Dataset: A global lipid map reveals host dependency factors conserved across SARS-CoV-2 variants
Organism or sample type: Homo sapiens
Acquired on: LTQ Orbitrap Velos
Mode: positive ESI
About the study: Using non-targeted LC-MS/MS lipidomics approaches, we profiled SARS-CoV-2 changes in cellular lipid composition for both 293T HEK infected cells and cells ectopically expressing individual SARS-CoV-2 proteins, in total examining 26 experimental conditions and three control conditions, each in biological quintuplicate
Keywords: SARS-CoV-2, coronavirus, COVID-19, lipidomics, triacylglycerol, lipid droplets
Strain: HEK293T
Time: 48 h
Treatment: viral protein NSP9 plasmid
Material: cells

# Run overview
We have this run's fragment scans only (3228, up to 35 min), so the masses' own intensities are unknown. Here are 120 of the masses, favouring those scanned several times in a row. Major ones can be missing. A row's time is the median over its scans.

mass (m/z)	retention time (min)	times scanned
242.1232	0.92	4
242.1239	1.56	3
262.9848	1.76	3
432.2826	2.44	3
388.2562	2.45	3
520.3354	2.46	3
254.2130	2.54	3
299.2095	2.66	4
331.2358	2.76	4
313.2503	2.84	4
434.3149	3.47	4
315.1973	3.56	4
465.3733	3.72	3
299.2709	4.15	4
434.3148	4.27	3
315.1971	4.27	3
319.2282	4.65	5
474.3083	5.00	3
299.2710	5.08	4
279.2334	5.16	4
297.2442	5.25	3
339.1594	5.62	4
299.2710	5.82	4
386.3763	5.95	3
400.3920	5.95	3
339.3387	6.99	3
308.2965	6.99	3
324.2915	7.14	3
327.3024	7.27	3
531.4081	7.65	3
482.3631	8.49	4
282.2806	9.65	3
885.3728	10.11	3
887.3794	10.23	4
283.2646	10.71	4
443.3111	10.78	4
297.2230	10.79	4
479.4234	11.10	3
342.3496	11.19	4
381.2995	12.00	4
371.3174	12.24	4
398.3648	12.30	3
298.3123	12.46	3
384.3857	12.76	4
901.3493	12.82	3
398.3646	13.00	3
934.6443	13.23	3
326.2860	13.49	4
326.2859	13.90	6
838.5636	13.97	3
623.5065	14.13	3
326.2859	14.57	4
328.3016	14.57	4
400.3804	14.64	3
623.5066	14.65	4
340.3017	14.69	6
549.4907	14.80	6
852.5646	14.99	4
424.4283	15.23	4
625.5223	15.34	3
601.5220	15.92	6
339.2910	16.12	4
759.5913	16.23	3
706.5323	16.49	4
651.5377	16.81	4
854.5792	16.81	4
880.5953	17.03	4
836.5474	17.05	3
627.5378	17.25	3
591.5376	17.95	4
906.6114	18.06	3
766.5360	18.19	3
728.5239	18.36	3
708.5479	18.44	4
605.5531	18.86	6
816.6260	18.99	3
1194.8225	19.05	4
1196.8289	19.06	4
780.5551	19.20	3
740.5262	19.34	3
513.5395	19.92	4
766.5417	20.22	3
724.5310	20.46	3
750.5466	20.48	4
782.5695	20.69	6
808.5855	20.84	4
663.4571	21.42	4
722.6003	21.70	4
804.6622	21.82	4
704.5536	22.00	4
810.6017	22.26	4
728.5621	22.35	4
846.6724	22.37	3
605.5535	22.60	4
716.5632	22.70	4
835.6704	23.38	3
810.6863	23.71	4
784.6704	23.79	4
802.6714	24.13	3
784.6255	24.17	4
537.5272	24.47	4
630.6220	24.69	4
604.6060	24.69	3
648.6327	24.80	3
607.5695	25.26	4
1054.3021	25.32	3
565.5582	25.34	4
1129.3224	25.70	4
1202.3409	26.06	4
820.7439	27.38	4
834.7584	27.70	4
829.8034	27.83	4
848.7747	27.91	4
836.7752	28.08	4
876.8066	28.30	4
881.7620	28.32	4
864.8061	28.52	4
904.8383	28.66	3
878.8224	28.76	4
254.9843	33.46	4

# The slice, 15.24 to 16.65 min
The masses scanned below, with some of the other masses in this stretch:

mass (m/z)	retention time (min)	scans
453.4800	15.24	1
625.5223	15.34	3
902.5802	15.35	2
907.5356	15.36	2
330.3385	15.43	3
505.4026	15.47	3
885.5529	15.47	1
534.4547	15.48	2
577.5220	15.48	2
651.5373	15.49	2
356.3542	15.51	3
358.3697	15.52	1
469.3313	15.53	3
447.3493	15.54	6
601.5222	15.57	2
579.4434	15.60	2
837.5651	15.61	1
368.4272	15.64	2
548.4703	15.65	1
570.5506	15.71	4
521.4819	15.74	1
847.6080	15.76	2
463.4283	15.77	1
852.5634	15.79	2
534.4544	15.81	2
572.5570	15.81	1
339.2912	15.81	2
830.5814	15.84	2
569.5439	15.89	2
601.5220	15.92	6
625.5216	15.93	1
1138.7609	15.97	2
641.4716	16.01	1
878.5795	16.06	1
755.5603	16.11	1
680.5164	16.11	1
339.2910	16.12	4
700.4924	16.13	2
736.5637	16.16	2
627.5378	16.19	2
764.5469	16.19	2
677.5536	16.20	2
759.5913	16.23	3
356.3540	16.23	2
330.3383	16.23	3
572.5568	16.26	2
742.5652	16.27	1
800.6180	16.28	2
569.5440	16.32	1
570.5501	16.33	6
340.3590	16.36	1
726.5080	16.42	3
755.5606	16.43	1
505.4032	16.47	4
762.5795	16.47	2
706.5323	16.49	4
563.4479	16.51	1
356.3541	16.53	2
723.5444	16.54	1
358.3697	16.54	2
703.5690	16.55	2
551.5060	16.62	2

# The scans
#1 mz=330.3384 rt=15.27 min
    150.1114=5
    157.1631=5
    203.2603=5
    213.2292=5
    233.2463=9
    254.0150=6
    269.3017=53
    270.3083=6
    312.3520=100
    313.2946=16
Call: The ion is C20H44NO2+. Some main peaks are unassigned, so the spectrum may be mixed.

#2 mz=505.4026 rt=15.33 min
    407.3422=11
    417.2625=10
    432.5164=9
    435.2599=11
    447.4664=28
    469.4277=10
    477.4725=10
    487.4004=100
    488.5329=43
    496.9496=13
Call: Ion formula probably C30H53N2O4+. This scan alone may not settle the call. Some main peaks are unassigned, so the spectrum may be mixed.

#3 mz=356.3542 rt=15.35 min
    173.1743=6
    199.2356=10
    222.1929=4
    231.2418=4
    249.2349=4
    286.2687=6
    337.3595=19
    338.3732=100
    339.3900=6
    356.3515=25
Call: Ion formula probably C22H46NO2+. Some main peaks are unassigned, so the spectrum may be mixed.

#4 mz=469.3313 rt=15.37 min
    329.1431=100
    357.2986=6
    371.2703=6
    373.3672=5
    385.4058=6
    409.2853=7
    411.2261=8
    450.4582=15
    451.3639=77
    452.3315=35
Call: Ion formula probably C28H46NaO4+. This scan alone may not settle the call. Some main peaks are unassigned, so the spectrum may be mixed.

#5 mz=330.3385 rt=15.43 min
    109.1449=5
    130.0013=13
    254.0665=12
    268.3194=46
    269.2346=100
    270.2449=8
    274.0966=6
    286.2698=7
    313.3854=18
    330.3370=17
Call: Ion formula probably C20H44NO2+. Some main peaks are unassigned, so the spectrum may be mixed.

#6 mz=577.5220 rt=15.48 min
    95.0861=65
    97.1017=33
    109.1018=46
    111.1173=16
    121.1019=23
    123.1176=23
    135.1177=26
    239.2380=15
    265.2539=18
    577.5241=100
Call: The ion is C37H69O4+. Class: Glycerolipids.
Peaks:
- 95.0861 C7H11+
- 97.1017 C7H13+
- 109.1018 C8H13+
- 111.1173 C8H15+
- 121.1019 C9H13+
- 123.1176 C9H15+
- 135.1177 C10H15+
- 239.2380 C16H31O+
- 265.2539 C18H33O+
- 577.5241 precursor

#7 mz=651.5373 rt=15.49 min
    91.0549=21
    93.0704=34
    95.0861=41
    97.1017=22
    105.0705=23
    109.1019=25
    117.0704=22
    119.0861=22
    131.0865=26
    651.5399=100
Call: C43H71O4+; most likely C43H72O5 as [M+H-H2O]+. No structure assigned. Class: Glycerolipids.
Peaks:
- 91.0549 C7H7+
- 93.0704 C7H9+
- 95.0861 C7H11+
- 97.1017 C7H13+
- 105.0705 C8H9+
- 109.1019 C8H13+
- 117.0704 C9H9+
- 119.0861 C9H11+
- 131.0865 C10H11+
- 651.5399 precursor

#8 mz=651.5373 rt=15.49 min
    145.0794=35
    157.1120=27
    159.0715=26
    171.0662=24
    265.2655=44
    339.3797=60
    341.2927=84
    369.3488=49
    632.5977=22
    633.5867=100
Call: The ion is C43H71O4+. This scan alone may not settle the call. Some main peaks are unassigned, so the spectrum may be mixed.

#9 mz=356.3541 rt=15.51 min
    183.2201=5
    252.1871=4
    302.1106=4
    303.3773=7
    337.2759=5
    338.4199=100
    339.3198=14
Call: The ion is C22H46NO2+. Some main peaks are unassigned, so the spectrum may be mixed.

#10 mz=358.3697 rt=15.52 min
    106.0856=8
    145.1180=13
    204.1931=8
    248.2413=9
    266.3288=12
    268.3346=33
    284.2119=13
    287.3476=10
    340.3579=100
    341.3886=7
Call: The ion is C22H48NO2+.

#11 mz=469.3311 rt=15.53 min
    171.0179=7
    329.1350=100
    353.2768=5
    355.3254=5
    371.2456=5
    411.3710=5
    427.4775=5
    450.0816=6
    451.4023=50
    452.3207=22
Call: Ion formula probably C28H46NaO4+. This scan alone may not settle the call. Some main peaks are unassigned, so the spectrum may be mixed.

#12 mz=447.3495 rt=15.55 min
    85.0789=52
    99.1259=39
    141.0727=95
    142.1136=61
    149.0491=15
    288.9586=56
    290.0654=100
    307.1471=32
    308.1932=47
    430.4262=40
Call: The ion is C28H47O4+. This scan alone may not settle the call. Some main peaks are unassigned, so the spectrum may be mixed.

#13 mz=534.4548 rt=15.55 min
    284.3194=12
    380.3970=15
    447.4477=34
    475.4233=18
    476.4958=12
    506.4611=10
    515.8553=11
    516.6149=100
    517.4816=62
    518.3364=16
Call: Ion formula probably C33H60NO4+. This scan alone may not settle the call. Some main peaks are unassigned, so the spectrum may be mixed.

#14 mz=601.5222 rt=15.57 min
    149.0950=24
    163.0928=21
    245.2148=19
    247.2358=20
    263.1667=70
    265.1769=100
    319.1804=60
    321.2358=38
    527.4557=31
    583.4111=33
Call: Ion formula probably C39H69O4+. This scan alone may not settle the call. Some main peaks are unassigned, so the spectrum may be mixed.

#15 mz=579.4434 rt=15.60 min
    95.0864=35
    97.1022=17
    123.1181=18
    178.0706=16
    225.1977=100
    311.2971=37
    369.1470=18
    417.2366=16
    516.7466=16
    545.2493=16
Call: Low-mass fragments fit 123.1181 C9H15+, 97.1022 C7H13+, 95.0864 C7H11+. No confident formula. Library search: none.

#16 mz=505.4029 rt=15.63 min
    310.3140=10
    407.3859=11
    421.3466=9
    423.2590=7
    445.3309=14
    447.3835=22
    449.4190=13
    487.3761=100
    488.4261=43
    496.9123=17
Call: Ion formula probably C30H53N2O4+. This scan alone may not settle the call. Some main peaks are unassigned, so the spectrum may be mixed.

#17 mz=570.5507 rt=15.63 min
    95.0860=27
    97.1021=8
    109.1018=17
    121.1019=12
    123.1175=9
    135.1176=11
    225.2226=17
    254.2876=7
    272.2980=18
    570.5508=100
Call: Low-mass fragments fit 135.1176 C10H15+, 123.1175 C9H15+, 121.1019 C9H13+, 109.1018 C8H13+, 97.1021 C7H13+, 95.0860 C7H11+. No confident formula. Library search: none.

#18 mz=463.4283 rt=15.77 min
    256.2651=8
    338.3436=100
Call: C29H55N2O2+; most likely C29H54N2O2 as [M+H]+. No structure assigned. Class: Fatty Acyls.
Chance of each structure for C29H54N2O2 [M+H]+:
- 0.13 N-cyclohexyl-N-(cyclohexylcarbamoyl)hexadecanamide, CCCCCCCCCCCCCCCC(=O)N(C(=O)NC1CCCCC1)C1CCCCC1
- 0.87 none of these
Peaks:
- 256.2651 C16H34NO+
- 338.3436 C22H44NO+

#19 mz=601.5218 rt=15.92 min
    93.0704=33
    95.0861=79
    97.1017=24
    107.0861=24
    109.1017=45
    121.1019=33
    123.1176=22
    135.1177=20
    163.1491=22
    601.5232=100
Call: C39H69O4+; most likely C39H70O5 as [M+H-H2O]+. No structure assigned. Class: Glycerolipids.
Peaks:
- 93.0704 C7H9+
- 95.0861 C7H11+
- 97.1017 C7H13+
- 107.0861 C8H11+
- 109.1017 C8H13+
- 121.1019 C9H13+
- 123.1176 C9H15+
- 135.1177 C10H15+
- 163.1491 C12H19+
- 601.5232 precursor

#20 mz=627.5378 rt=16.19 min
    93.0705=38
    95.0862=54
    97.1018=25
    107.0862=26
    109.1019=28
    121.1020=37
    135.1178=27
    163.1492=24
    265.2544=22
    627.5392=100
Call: C41H71O4+; most likely C41H72O5 as [M+H-H2O]+. No structure assigned. Class: Glycerolipids.
Peaks:
- 93.0705 C7H9+
- 95.0862 C7H11+
- 97.1018 C7H13+
- 107.0862 C8H11+
- 109.1019 C8H13+
- 121.1020 C9H13+
- 135.1178 C10H15+
- 163.1492 C12H19+
- 265.2544 C18H33O+
- 627.5392 precursor

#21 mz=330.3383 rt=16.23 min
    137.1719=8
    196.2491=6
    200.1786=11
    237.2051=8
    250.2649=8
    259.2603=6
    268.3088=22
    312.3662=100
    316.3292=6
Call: The ion is C20H44NO2+. Some main peaks are unassigned, so the spectrum may be mixed.

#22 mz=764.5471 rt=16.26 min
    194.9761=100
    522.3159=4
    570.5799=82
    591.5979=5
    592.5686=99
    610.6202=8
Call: Ion formula probably C40H79NO10P+. This scan alone may not settle the call.

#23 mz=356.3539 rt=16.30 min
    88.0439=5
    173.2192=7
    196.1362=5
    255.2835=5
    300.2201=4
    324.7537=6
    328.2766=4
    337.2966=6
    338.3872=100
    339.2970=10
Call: Ion formula probably C22H46NO2+. Some main peaks are unassigned, so the spectrum may be mixed.

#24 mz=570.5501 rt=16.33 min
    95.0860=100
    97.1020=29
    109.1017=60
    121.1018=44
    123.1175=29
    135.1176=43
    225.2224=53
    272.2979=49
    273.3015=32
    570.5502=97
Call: Low-mass fragments fit 135.1176 C10H15+, 123.1175 C9H15+, 121.1018 C9H13+, 109.1017 C8H13+, 97.1020 C7H13+, 95.0860 C7H11+. Ranked ion formulas (unconfirmed): C35H72NO4+, score 0.24. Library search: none.

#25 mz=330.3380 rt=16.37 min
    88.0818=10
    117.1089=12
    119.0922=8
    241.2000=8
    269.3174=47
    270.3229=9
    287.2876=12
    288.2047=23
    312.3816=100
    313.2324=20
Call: Ion formula probably C20H44NO2+. Some main peaks are unassigned, so the spectrum may be mixed.

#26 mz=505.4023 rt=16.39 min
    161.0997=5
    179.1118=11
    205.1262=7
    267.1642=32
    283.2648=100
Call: Ion formula probably C30H53N2O4+. This scan alone may not settle the call.
Peaks:
- 267.1642 C18H21NO+•
- 283.2648 C18H35O2+

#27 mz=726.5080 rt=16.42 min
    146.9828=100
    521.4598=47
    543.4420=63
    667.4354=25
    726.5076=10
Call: C38H74NNaO8P+; most likely C38H74NO8P as [M+Na]+. No structure assigned. Class: Glycerophospholipids.
Peaks:
- 146.9828 C2H5NaO4P+
- 521.4598 C33H61O4+
- 667.4354 C35H65NaO8P+ (C3H9N lost)
- 726.5076 precursor

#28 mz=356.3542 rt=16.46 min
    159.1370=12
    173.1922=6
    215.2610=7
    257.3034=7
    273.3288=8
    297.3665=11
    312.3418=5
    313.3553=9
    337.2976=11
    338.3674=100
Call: Ion formula probably C22H46NO2+. Some main peaks are unassigned, so the spectrum may be mixed.

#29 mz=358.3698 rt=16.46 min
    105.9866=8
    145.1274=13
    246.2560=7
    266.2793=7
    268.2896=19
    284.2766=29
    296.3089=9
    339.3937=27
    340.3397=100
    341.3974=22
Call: Ion formula probably C22H48NO2+. Some main peaks are unassigned, so the spectrum may be mixed.

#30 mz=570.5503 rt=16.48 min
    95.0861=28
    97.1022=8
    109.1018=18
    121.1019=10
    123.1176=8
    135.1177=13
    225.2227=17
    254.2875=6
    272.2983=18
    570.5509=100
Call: Ion formula probably C35H72NO4+. This scan alone may not settle the call.
Peaks:
- 95.0861 C7H11+
- 97.1022 C7H13+
- 109.1018 C8H13+
- 121.1019 C9H13+
- 123.1176 C9H15+
- 135.1177 C10H15+
- 225.2227 C15H29O+
- 570.5509 precursor

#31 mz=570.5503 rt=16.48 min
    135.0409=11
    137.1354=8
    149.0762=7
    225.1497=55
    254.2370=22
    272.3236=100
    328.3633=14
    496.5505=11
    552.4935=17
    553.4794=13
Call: Ion formula probably C35H72NO4+. This scan alone may not settle the call. Some main peaks are unassigned, so the spectrum may be mixed.

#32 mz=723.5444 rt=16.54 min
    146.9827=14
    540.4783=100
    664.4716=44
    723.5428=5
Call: Lipid SM 34:2;O2 (C39H77N2O6P, [M+Na]+); chains and positions are not fixed.
Peaks:
- 146.9827 C2H5NaO4P+
- 540.4783 C34H63NNaO2+
- 664.4716 C36H68NNaO6P+ (C3H9N lost)
- 723.5428 precursor

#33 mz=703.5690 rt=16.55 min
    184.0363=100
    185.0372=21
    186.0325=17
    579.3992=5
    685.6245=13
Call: Ion formula probably C47H75O4+. This scan alone may not settle the call. Some main peaks are unassigned, so the spectrum may be mixed.

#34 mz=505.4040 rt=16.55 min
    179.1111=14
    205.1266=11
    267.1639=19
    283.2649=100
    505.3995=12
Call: Ion formula probably C30H53N2O4+. This scan alone may not settle the call.
Peaks:
- 267.1639 C18H21NO+•
- 283.2649 C18H35O2+
- 505.3995 precursor

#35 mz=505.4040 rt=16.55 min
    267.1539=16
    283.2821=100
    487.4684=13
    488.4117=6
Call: Ion formula probably C30H53N2O4+. This scan alone may not settle the call.

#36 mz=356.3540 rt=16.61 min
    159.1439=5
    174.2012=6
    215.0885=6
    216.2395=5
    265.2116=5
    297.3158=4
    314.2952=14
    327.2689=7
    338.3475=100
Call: The ion is C22H46NO2+.

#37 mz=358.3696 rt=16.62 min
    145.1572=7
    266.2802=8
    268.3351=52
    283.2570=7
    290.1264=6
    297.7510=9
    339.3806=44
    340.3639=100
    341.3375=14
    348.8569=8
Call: Ion formula probably C22H48NO2+.

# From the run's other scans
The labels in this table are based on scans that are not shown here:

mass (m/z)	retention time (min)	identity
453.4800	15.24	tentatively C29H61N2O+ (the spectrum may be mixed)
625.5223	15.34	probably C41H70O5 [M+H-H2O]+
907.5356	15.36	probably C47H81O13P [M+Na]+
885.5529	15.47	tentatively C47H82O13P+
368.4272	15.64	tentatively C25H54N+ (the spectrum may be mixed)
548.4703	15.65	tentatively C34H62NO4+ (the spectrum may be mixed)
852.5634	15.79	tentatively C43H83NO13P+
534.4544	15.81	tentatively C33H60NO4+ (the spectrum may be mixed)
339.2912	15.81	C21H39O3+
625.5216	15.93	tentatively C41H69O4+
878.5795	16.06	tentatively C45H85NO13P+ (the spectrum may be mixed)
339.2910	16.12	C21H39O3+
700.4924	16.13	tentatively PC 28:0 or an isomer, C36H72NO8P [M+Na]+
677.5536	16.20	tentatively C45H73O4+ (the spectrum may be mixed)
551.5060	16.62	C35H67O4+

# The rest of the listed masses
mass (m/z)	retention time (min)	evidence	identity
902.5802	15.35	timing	probably [M+NH4]+ of the molecule that gives 907.5356 (C47H81O13P)
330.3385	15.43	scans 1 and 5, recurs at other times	probably C20H44NO2+ (the spectrum may be mixed) (perhaps background, or a peak's tail)
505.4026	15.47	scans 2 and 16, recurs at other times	tentatively C30H53N2O4+ (the spectrum may be mixed) (perhaps background, or a peak's tail)
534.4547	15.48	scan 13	tentatively C33H60NO4+ (the spectrum may be mixed)
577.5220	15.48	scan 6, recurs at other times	C37H69O4+ (perhaps background, or a peak's tail)
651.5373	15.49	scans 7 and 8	probably C43H72O5 [M+H-H2O]+
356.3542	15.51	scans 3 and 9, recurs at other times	tentatively C22H46NO2+ (the spectrum may be mixed) (perhaps background, or a peak's tail)
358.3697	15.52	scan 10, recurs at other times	probably C22H48NO2+ (perhaps background, or a peak's tail)
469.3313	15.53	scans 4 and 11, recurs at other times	tentatively C28H46NaO4+ (the spectrum may be mixed) (perhaps background, or a peak's tail)
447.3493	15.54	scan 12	probably C28H47O4+ (the spectrum may be mixed)
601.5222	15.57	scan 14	tentatively C39H69O4+ (the spectrum may be mixed)
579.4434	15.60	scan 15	unknown
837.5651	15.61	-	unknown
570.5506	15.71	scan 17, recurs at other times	unknown (perhaps background, or a peak's tail)
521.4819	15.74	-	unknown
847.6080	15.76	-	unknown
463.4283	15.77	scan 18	probably C29H54N2O2 [M+H]+
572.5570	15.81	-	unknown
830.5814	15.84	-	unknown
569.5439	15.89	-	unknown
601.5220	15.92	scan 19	probably C39H70O5 [M+H-H2O]+
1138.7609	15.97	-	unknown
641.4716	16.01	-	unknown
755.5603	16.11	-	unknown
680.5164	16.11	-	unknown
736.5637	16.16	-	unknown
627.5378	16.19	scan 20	probably C41H72O5 [M+H-H2O]+
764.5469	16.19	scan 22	tentatively C40H79NO10P+
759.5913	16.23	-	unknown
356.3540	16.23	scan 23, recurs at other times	tentatively C22H46NO2+ (the spectrum may be mixed) (perhaps background, or a peak's tail)
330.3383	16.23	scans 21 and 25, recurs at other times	probably C20H44NO2+ (the spectrum may be mixed) (perhaps background, or a peak's tail)
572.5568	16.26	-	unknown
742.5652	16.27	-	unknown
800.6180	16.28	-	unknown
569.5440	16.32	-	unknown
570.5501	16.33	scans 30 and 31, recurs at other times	tentatively C35H72NO4+ (perhaps background, or a peak's tail)
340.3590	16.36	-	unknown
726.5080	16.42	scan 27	probably C38H74NO8P [M+Na]+
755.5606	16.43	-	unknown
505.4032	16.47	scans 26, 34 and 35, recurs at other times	tentatively C30H53N2O4+ (perhaps background, or a peak's tail)
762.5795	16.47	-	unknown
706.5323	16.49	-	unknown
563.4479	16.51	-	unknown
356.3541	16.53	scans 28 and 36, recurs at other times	tentatively C22H46NO2+ (the spectrum may be mixed) (perhaps background, or a peak's tail)
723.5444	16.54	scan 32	SM 34:2;O2, C39H77N2O6P [M+Na]+
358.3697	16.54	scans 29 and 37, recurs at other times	tentatively C22H48NO2+ (the spectrum may be mixed) (perhaps background, or a peak's tail)
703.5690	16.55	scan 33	tentatively C47H75O4+ (the spectrum may be mixed)

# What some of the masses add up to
- At 15.36 min, 2 masses probably come from one molecule, C47H81O13P: 907.5356 [M+Na]+ and 902.5802 [M+NH4]+.